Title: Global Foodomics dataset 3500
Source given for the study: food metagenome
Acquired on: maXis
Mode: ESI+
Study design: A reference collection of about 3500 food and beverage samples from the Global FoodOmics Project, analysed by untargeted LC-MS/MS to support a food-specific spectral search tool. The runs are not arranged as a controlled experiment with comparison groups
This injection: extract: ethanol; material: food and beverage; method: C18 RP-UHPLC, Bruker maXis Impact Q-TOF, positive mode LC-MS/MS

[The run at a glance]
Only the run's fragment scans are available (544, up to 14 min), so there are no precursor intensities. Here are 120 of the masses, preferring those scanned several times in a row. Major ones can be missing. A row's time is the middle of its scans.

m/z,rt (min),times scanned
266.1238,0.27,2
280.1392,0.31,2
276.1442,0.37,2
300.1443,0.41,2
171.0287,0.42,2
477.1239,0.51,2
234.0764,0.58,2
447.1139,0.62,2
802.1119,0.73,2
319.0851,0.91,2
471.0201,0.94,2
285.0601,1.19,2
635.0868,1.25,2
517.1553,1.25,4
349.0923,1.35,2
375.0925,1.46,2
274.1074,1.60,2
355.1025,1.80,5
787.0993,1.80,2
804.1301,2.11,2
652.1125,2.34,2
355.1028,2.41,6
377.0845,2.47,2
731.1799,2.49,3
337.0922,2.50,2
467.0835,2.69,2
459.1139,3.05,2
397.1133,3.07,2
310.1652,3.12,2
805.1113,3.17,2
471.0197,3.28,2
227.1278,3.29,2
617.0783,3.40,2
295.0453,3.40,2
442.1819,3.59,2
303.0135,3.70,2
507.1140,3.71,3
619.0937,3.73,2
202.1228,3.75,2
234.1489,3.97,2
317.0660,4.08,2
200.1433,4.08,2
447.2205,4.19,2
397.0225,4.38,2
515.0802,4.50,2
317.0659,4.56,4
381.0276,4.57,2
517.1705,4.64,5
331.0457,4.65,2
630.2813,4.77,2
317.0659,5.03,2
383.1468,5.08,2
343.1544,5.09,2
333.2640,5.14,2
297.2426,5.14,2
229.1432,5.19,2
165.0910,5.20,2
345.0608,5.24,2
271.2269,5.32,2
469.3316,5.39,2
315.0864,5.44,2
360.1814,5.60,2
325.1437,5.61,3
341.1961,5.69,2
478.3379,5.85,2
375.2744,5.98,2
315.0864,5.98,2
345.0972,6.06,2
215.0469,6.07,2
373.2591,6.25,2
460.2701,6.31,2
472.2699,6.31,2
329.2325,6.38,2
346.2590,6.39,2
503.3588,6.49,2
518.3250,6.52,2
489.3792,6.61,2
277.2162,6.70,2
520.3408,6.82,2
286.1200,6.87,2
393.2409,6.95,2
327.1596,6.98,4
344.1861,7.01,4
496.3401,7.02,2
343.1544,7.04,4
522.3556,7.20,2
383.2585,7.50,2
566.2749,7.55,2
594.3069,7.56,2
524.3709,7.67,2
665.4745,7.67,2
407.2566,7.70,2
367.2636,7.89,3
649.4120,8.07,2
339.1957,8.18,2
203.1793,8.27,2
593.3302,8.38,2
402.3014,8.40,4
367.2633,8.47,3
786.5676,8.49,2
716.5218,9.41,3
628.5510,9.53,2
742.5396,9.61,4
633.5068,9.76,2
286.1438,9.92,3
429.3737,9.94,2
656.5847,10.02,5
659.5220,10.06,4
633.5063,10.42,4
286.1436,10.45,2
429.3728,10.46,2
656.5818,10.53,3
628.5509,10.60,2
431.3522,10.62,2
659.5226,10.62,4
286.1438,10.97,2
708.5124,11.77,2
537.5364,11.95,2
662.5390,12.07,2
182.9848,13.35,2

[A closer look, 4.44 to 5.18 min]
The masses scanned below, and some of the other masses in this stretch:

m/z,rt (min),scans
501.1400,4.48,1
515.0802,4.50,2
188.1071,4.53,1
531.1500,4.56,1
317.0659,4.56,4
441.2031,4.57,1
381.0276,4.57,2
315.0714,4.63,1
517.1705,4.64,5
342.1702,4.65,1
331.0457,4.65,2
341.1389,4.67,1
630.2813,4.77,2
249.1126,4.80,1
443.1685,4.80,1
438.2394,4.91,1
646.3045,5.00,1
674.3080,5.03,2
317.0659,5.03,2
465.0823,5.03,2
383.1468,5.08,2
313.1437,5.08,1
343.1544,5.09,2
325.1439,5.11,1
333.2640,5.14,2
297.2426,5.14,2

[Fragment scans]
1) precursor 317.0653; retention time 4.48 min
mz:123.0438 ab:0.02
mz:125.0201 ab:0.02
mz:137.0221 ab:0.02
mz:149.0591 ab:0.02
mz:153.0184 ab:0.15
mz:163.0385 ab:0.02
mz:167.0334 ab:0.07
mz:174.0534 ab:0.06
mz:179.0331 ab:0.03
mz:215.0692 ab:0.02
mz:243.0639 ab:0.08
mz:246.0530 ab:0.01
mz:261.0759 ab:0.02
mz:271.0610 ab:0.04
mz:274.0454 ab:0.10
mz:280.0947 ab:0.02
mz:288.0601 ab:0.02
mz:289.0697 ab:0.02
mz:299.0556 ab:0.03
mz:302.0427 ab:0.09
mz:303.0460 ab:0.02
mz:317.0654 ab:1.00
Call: The ion is C16H13O7+. Class: Flavonoids.
Annotated peaks:
123.0438: C7H7O2+
149.0591: C9H9O2+
153.0184: C7H5O4+
163.0385: C9H7O3+
167.0334: C8H7O4+
179.0331: C9H7O4+
215.0692: C13H11O3+
261.0759: C14H13O5+ loss of C2O2
271.0610: C15H11O5+ loss of CH2O2
289.0697: C15H13O6+ loss of CO
299.0556: C16H11O6+ loss of H2O
302.0427: C15H10O7+•
317.0654: C16H13O7+ (precursor)

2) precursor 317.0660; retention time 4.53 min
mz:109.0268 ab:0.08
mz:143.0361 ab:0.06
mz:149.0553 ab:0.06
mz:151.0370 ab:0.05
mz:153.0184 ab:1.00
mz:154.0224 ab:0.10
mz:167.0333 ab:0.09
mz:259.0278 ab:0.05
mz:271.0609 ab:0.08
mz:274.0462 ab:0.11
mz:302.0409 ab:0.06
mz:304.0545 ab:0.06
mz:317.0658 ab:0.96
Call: The ion is C16H13O7+.
Annotated peaks:
153.0184: C7H5O4+
167.0333: C8H7O4+
271.0609: C15H11O5+ loss of CH2O2
274.0462: C14H10O6+•
317.0658: C16H13O7+ (precursor)

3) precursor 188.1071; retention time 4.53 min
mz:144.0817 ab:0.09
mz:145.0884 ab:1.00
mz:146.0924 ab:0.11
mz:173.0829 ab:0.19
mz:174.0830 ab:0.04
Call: Likely formula C12H13NO ([M+H]+, ion C12H14NO+).
Annotated peaks:
145.0884: C10H11N+•
173.0829: C11H11NO+•

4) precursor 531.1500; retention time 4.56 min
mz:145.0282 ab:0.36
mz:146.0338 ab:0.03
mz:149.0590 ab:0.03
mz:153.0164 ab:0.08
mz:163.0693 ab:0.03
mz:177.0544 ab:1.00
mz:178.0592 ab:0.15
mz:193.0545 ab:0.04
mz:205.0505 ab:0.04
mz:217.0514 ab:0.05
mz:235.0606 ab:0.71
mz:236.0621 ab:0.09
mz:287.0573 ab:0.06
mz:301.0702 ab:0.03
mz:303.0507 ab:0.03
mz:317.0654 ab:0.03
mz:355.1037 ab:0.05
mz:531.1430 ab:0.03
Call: The ion is C26H27O12+.
Annotated peaks:
145.0282: C9H5O2+
177.0544: C10H9O3+
235.0606: C12H11O5+
355.1037: C16H19O9+

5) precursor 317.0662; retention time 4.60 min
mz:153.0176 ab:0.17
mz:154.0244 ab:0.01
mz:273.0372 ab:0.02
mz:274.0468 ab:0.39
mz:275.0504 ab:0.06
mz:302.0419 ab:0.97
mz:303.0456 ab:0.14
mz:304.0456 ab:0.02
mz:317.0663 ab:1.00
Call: The ion is C16H13O7+. Class: Flavonoids.
Annotated peaks:
153.0176: C7H5O4+
274.0468: C14H10O6+•
302.0419: C15H10O7+•
317.0663: C16H13O7+ (precursor)

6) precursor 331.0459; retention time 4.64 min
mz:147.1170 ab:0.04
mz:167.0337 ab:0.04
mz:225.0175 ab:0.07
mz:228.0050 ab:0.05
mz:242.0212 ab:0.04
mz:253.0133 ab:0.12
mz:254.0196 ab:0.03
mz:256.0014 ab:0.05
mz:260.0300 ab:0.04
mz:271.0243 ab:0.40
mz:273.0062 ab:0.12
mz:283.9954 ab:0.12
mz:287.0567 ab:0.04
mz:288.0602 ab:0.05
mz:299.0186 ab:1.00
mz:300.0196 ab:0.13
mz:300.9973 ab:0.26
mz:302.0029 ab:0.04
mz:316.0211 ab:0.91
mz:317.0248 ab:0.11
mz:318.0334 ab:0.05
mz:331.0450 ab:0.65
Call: Likely formula C16H10O8 ([M+H]+, ion C16H11O8+).
Annotated peaks:
167.0337: C8H7O4+
316.0211: C15H8O8+•
331.0450: C16H11O8+ (precursor)
Possible structures for C16H10O8 [M+H]+ (probability):
COc1c(O)cc2c(=O)oc3c(OC)c(O)cc4c(=O)oc1c2c34, p=18%
3,4'-Di-O-methylellagic acid, COc1cc2c(=O)oc3c(OC)c(O)cc4c(=O)oc(c1O)c2c34, p=17%
4,4'-Di-O-methylellagic acid, COc1cc2c(=O)oc3c(O)c(OC)cc4c(=O)oc(c1O)c2c34, p=5%
COc1cc2oc(=O)c3cc(O)c(OC)c4oc(=O)c(c1O)c2c43, p=3%
none of these, p=57%

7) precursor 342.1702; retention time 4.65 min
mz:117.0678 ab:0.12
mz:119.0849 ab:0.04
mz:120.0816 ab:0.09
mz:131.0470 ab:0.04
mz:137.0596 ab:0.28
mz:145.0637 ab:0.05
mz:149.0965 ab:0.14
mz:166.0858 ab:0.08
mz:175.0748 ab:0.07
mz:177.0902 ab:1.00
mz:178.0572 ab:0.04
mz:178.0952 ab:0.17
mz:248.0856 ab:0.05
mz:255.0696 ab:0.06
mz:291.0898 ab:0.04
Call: The ion is C20H24NO4+.
Annotated peaks:
119.0849: C9H11+
120.0816: C8H10N+
137.0596: C8H9O2+
145.0637: C10H9O+
149.0965: C10H13O+
166.0858: C9H12NO2+
175.0748: C11H11O2+
177.0902: C11H13O2+

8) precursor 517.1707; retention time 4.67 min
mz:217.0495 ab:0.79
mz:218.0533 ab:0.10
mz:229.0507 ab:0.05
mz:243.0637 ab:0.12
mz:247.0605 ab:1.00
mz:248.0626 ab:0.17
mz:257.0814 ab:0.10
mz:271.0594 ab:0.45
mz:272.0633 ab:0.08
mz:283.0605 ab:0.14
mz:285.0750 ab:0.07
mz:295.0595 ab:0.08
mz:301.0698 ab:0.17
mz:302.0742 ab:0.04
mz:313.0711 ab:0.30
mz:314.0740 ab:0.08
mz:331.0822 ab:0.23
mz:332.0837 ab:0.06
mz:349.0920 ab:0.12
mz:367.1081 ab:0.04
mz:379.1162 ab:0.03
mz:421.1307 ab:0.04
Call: Likely formula C26H28O11 ([M+H]+, ion C26H29O11+).
Annotated peaks:
217.0495: C12H9O4+
247.0605: C13H11O5+
257.0814: C15H13O4+
271.0594: C15H11O5+
283.0605: C16H11O5+
285.0750: C16H13O5+
295.0595: C17H11O5+
301.0698: C16H13O6+
313.0711: C17H13O6+
331.0822: C17H15O7+
349.0920: C17H17O8+

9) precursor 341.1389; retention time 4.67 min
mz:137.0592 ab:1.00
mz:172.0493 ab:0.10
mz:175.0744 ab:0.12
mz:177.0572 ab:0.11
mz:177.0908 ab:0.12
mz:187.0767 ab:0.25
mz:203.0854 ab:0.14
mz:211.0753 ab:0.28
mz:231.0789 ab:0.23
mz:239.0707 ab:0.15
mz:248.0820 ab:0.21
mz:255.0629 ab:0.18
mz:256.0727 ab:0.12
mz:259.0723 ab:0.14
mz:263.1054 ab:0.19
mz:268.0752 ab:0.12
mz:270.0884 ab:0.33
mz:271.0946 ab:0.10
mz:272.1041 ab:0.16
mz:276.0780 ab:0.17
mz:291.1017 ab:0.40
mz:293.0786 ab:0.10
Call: The ion is C20H21O5+.
Annotated peaks:
137.0592: C8H9O2+
175.0744: C11H11O2+
177.0908: C11H13O2+
203.0854: C16H11+
211.0753: C14H11O2+
239.0707: C15H11O3+
248.0820: C17H12O2+•
256.0727: C15H12O4+•
263.1054: C18H15O2+ loss of C2H6O3
270.0884: C16H14O4+•
272.1041: C16H16O4+•
276.0780: C18H12O3+•
291.1017: C19H15O3+

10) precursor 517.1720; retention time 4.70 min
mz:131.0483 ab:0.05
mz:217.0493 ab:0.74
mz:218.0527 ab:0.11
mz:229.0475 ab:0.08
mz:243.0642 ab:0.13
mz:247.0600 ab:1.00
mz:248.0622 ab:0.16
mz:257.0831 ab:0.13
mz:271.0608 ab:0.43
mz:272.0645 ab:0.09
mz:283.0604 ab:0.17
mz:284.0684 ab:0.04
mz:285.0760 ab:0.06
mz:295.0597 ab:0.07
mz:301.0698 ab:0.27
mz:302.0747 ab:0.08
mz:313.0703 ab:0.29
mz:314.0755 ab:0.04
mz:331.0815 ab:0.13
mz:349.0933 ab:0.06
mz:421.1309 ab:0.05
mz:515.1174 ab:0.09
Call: Likely formula C26H28O11 ([M+H]+, ion C26H29O11+).
Annotated peaks:
131.0483: C9H7O+
217.0493: C12H9O4+
243.0642: C14H11O4+
247.0600: C13H11O5+
271.0608: C15H11O5+
283.0604: C16H11O5+
285.0760: C16H13O5+
295.0597: C17H11O5+
301.0698: C16H13O6+
313.0703: C17H13O6+
331.0815: C17H15O7+

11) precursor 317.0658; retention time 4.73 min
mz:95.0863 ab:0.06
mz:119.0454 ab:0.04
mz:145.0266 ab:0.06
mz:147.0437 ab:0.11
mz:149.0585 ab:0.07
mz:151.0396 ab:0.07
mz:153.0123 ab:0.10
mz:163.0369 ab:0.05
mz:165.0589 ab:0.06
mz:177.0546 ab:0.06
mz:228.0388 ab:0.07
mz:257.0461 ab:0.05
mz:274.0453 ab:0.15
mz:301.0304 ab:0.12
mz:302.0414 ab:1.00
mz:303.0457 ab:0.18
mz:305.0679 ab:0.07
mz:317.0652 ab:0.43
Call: The ion is C16H13O7+. Class: Flavonoids. A better scan would help confirm this.
Annotated peaks:
147.0437: C9H7O2+
151.0396: C8H7O3+
177.0546: C10H9O3+
302.0414: C15H10O7+•
317.0652: C16H13O7+ (precursor)

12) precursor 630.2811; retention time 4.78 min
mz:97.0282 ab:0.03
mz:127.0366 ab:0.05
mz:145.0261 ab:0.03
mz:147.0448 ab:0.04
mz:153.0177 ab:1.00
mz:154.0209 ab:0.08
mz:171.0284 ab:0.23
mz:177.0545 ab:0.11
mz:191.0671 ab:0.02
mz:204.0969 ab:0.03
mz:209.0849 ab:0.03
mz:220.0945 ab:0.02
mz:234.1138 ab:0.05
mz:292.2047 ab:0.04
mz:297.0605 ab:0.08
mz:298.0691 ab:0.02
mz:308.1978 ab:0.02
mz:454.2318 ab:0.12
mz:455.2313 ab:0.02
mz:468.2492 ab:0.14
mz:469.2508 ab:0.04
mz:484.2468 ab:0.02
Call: Best ion formula, uncertain: C35H40N3O8+.
Annotated peaks:
153.0177: C7H5O4+
171.0284: C7H7O5+
177.0545: C10H9O3+
292.2047: C21H26N+
297.0605: C13H13O8+
454.2318: C25H32N3O5+
468.2492: C26H34N3O5+

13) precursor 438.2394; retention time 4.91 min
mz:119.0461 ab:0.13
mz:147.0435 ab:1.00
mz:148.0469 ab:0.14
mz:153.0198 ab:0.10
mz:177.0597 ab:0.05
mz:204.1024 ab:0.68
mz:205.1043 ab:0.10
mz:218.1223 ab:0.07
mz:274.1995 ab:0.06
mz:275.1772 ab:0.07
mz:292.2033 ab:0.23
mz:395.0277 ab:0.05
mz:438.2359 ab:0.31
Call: No formula scored well. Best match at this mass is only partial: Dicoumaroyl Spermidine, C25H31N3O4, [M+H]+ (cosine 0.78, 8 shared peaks).

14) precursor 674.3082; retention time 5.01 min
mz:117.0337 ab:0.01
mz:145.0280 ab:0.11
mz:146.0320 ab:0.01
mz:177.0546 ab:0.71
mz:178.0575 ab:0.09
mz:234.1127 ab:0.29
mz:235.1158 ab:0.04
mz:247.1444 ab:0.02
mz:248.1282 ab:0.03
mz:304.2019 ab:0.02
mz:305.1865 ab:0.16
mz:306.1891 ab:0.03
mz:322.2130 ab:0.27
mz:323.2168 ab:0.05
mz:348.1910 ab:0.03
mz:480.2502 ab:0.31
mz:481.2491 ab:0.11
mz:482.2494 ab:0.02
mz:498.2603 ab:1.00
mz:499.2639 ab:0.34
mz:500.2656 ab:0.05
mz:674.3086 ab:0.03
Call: [M+H]+ of C37H43N3O9; best candidate, uncertain: N(1),N(5),N(10)-triferuloyl spermidine, COc1cc(C=CC(=O)NCCCCN(CCCNC(=O)C=Cc2ccc(O)c(OC)c2)C(=O)C=Cc2ccc(O)c(OC)c2)ccc1O. Class: Cinnamic acids and derivatives.
Annotated peaks:
145.0280: C9H5O2+
177.0546: C10H9O3+
234.1127: C13H16NO3+
305.1865: C17H25N2O3+
322.2130: C17H28N3O3+
481.2491: C31H33N2O3+
498.2603: C27H36N3O6+
674.3086: C37H44N3O9+ (precursor)
Possible structures for C37H43N3O9 [M+H]+ (probability):
N(1),N(5),N(10)-triferuloyl spermidine, COc1cc(C=CC(=O)NCCCCN(CCCNC(=O)C=Cc2ccc(O)c(OC)c2)C(=O)C=Cc2ccc(O)c(OC)c2)ccc1O, p=54%
COc1cc(C=CC(=O)C(CCCNCCCN)N(C(=O)C=Cc2ccc(O)c(OC)c2)C(=O)C=Cc2ccc(O)c(OC)c2)ccc1O, p=4%
none of these, p=42%

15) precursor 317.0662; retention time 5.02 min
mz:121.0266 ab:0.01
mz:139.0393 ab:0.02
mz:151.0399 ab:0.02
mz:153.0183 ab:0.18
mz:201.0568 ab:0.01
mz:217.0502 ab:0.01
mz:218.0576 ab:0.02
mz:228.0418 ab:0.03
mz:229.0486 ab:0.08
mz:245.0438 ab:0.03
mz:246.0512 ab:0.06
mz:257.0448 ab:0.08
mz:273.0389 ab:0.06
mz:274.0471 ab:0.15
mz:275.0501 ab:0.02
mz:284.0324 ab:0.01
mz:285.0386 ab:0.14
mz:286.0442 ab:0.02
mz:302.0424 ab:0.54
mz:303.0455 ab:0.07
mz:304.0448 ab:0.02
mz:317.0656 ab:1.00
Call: The ion is C16H13O7+. Class: Flavonoids.
Annotated peaks:
153.0183: C7H5O4+
229.0486: C13H9O4+ loss of C3H4O3
245.0438: C13H9O5+ loss of C3H4O2
246.0512: C13H10O5+•
257.0448: C14H9O5+ loss of C2H4O2
273.0389: C14H9O6+ loss of C2H4O
274.0471: C14H10O6+•
285.0386: C15H9O6+ loss of CH4O
302.0424: C15H10O7+•
317.0656: C16H13O7+ (precursor)

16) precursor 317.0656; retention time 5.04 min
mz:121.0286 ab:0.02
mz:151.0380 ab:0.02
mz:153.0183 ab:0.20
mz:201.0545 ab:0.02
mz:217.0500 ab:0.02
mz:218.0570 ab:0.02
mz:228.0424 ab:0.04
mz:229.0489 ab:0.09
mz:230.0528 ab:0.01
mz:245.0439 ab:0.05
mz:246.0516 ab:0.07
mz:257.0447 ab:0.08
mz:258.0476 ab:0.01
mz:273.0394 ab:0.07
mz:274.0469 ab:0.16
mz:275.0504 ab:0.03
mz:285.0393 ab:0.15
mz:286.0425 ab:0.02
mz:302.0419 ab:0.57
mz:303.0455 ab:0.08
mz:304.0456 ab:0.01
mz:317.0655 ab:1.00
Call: The ion is C16H13O7+. Class: Flavonoids.
Annotated peaks:
153.0183: C7H5O4+
217.0500: C12H9O4+
229.0489: C13H9O4+ loss of C3H4O3
245.0439: C13H9O5+ loss of C3H4O2
246.0516: C13H10O5+•
257.0447: C14H9O5+ loss of C2H4O2
273.0394: C14H9O6+ loss of C2H4O
274.0469: C14H10O6+•
285.0393: C15H9O6+ loss of CH4O
302.0419: C15H10O7+•
317.0655: C16H13O7+ (precursor)

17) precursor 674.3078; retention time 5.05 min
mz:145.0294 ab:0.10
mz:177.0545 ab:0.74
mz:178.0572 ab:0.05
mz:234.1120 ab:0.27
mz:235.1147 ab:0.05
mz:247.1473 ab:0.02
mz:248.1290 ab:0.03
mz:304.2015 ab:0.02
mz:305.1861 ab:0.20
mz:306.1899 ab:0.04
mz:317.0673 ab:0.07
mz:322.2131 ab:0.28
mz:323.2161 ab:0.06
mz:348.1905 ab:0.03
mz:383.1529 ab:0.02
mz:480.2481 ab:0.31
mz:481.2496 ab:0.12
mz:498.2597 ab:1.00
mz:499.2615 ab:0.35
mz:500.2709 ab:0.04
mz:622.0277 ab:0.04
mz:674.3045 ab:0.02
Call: [M+H]+ of C37H43N3O9; best candidate, uncertain: N(1),N(5),N(10)-triferuloyl spermidine, COc1cc(C=CC(=O)NCCCCN(CCCNC(=O)C=Cc2ccc(O)c(OC)c2)C(=O)C=Cc2ccc(O)c(OC)c2)ccc1O. Class: Cinnamic acids and derivatives.
Annotated peaks:
177.0545: C10H9O3+
234.1120: C13H16NO3+
305.1861: C17H25N2O3+
322.2131: C17H28N3O3+
480.2481: C27H34N3O5+
498.2597: C27H36N3O6+
674.3045: C37H44N3O9+ (precursor)
Possible structures for C37H43N3O9 [M+H]+ (probability):
N(1),N(5),N(10)-triferuloyl spermidine, COc1cc(C=CC(=O)NCCCCN(CCCNC(=O)C=Cc2ccc(O)c(OC)c2)C(=O)C=Cc2ccc(O)c(OC)c2)ccc1O, p=53%
COc1cc(C=CC(=O)C(CCCNCCCN)N(C(=O)C=Cc2ccc(O)c(OC)c2)C(=O)C=Cc2ccc(O)c(OC)c2)ccc1O, p=4%
none of these, p=43%

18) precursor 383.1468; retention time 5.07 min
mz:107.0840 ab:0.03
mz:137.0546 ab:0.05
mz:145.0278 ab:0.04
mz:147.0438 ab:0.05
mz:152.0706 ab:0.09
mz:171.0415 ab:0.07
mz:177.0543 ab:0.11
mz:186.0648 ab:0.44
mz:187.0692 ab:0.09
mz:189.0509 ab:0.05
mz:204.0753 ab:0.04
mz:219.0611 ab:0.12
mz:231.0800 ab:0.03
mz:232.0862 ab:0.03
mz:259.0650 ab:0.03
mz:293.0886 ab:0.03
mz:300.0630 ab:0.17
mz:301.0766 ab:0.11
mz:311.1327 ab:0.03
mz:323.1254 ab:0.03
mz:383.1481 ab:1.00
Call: Likely formula C20H24O6 ([M+Na]+, ion C20H24NaO6+).

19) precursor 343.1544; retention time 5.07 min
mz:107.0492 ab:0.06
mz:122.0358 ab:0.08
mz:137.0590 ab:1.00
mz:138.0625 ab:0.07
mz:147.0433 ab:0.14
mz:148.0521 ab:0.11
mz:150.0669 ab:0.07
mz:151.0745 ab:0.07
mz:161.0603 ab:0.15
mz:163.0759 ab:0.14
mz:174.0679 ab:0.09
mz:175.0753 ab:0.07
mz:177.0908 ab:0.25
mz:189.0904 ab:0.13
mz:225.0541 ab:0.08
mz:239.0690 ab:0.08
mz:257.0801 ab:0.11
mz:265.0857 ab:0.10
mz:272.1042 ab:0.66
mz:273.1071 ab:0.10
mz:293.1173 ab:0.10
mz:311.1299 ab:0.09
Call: The ion is C20H23O5+.
Annotated peaks:
107.0492: C7H7O+
137.0590: C8H9O2+
147.0433: C9H7O2+
148.0521: C9H8O2+•
151.0745: C9H11O2+
161.0603: C10H9O2+
163.0759: C10H11O2+
175.0753: C11H11O2+
177.0908: C11H13O2+
189.0904: C12H13O2+
225.0541: C14H9O3+
257.0801: C15H13O4+ loss of C5H10O
265.0857: C17H13O3+
272.1042: C16H16O4+•
293.1173: C19H17O3+

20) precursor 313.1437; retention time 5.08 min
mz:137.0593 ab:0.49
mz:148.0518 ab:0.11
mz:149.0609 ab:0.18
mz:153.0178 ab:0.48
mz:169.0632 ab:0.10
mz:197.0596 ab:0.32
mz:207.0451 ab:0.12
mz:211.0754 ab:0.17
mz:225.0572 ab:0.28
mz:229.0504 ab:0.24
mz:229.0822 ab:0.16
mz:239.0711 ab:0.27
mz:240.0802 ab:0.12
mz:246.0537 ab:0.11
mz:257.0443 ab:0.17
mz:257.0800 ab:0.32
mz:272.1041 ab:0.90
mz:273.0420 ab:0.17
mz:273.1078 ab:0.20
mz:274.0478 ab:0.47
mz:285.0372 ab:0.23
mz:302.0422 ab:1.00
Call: Likely formula C19H20O4 ([M+H]+, ion C19H21O4+).
Annotated peaks:
137.0593: C8H9O2+
148.0518: C9H8O2+•
153.0178: C7H5O4+
197.0596: C13H9O2+
211.0754: C14H11O2+
229.0504: C13H9O4+ loss of C6H12
239.0711: C15H11O3+ loss of C4H10O
257.0800: C15H13O4+ loss of C4H8
272.1041: C16H16O4+•

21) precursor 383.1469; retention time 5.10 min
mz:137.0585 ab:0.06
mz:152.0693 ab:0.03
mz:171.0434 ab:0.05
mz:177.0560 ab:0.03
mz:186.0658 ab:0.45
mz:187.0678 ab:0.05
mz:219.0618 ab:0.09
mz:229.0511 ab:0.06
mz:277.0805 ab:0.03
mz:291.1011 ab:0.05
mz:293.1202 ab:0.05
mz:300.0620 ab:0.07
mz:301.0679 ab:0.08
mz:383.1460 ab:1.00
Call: Best ion formula, uncertain: C20H24NaO6+.
Annotated peaks:
171.0434: C11H7O2+
186.0658: C10H11NaO2+•
219.0618: C10H12NaO4+
291.1011: C19H15O3+
301.0679: C14H14NaO6+ loss of C6H10
383.1460: C20H24NaO6+ (precursor)

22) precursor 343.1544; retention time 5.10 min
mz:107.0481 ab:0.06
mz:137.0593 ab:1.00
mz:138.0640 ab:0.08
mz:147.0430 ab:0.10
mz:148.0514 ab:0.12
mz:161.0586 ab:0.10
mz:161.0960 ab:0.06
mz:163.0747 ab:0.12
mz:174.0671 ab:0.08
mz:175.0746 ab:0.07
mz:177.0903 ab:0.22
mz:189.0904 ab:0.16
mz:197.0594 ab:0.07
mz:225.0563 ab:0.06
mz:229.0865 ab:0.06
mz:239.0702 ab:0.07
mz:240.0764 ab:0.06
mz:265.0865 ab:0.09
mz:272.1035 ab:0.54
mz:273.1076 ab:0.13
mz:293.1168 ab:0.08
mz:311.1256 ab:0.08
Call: Likely formula C20H22O5 ([M+H]+, ion C20H23O5+).
Annotated peaks:
107.0481: C7H7O+
137.0593: C8H9O2+
148.0514: C9H8O2+•
161.0960: C11H13O+
163.0747: C10H11O2+
175.0746: C11H11O2+
177.0903: C11H13O2+
189.0904: C12H13O2+
197.0594: C13H9O2+
229.0865: C14H13O3+
239.0702: C15H11O3+
265.0865: C17H13O3+
272.1035: C16H16O4+•
293.1168: C19H17O3+

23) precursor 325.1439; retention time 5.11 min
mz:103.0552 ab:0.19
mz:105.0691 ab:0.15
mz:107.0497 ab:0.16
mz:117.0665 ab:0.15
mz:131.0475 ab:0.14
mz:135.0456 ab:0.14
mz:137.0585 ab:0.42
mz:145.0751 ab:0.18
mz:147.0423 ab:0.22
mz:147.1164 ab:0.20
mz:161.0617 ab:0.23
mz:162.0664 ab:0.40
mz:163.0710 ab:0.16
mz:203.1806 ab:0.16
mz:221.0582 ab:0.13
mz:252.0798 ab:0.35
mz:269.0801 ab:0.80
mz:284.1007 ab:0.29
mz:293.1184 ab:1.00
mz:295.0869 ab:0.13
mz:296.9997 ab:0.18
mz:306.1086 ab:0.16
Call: Best ion formula, uncertain: C20H21O4+.

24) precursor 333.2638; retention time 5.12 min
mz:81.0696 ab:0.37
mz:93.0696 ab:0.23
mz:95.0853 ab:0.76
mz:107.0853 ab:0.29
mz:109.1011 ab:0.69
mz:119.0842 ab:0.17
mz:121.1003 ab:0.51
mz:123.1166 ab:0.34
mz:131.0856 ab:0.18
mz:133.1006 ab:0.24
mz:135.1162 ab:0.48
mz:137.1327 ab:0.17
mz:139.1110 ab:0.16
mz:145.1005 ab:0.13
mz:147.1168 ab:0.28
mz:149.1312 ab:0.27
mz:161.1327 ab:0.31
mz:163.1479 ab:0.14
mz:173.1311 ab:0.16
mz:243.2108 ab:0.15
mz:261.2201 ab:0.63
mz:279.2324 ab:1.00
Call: Likely formula C18H36O5 ([M+H]+, ion C18H37O5+). Class: Fatty Acyls.
Annotated peaks:
81.0696: C6H9+
93.0696: C7H9+
95.0853: C7H11+
107.0853: C8H11+
109.1011: C8H13+
121.1003: C9H13+
123.1166: C9H15+
131.0856: C10H11+
133.1006: C10H13+
135.1162: C10H15+
137.1327: C10H17+
139.1110: C9H15O+
145.1005: C11H13+
147.1168: C11H15+
161.1327: C12H17+
163.1479: C12H19+
243.2108: C18H27+
261.2201: C18H29O+
279.2324: C18H31O2+ loss of 3 H2O

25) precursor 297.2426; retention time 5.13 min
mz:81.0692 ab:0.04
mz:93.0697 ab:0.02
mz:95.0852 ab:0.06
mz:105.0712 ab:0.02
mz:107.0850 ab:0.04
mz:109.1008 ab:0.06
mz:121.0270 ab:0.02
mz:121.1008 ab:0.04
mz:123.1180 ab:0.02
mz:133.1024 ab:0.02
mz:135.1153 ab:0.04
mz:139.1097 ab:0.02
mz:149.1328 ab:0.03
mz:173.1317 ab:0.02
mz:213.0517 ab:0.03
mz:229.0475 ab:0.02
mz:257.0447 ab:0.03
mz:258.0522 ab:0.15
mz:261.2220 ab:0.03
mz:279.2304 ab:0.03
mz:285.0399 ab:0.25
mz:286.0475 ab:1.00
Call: Best ion formula, uncertain: C18H33O3+. Some main peaks are unassigned, so the spectrum may be mixed.

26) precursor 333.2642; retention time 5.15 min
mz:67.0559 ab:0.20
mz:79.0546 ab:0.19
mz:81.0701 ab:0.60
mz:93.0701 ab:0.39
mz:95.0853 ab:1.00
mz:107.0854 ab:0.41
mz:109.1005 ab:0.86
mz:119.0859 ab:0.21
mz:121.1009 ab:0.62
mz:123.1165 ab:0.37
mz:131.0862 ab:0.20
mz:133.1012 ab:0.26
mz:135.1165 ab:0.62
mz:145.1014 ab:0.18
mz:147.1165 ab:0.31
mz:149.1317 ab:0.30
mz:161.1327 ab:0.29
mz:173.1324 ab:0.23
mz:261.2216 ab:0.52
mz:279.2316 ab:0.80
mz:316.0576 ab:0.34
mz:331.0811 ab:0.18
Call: Likely formula C18H36O5 ([M+H]+, ion C18H37O5+). Class: Fatty Acyls.
Annotated peaks:
79.0546: C6H7+
81.0701: C6H9+
93.0701: C7H9+
95.0853: C7H11+
107.0854: C8H11+
109.1005: C8H13+
119.0859: C9H11+
121.1009: C9H13+
123.1165: C9H15+
131.0862: C10H11+
133.1012: C10H13+
135.1165: C10H15+
145.1014: C11H13+
147.1165: C11H15+
149.1317: C11H17+
161.1327: C12H17+
173.1324: C13H17+
261.2216: C18H29O+
279.2316: C18H31O2+ loss of 3 H2O

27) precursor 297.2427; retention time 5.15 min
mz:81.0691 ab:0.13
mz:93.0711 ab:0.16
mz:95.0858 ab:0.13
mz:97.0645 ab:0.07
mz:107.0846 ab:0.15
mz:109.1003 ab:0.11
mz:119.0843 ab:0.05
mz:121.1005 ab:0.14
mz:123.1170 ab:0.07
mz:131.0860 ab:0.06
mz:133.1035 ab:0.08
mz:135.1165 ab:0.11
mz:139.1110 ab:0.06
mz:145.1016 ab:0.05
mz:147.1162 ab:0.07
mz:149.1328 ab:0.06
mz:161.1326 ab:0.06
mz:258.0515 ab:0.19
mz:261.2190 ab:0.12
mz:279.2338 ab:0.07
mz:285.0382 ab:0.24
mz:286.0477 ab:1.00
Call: Best ion formula, uncertain: C18H33O3+. Some main peaks are unassigned, so the spectrum may be mixed.

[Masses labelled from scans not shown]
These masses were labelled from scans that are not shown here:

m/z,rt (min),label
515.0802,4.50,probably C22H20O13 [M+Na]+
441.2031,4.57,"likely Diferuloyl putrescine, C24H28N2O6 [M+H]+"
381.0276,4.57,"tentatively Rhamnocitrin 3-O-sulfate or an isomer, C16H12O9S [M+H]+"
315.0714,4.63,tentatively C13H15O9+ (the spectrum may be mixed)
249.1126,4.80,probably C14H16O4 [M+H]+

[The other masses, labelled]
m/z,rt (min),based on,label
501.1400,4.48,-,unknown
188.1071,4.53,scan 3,probably C12H13NO [M+H]+
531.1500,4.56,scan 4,C26H27O12+
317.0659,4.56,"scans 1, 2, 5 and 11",C16H13O7+
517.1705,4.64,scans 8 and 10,probably C26H28O11 [M+H]+
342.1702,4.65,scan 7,C20H24NO4+
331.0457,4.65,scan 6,probably C16H10O8 [M+H]+
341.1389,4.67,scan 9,C20H21O5+
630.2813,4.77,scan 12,tentatively C35H40N3O8+
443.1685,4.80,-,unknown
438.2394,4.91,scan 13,unknown
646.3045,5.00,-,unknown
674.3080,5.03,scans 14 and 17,"tentatively N(1),N(5),N(10)-triferuloyl spermidine, C37H43N3O9 [M+H]+"
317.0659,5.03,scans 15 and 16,C16H13O7+
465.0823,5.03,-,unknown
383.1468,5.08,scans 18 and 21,probably C20H24O6 [M+Na]+
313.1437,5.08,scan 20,probably C19H20O4 [M+H]+
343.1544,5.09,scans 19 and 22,probably C20H22O5 [M+H]+
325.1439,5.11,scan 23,tentatively C20H21O4+
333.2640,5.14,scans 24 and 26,probably C18H36O5 [M+H]+
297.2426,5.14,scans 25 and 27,tentatively C18H33O3+ (the spectrum may be mixed)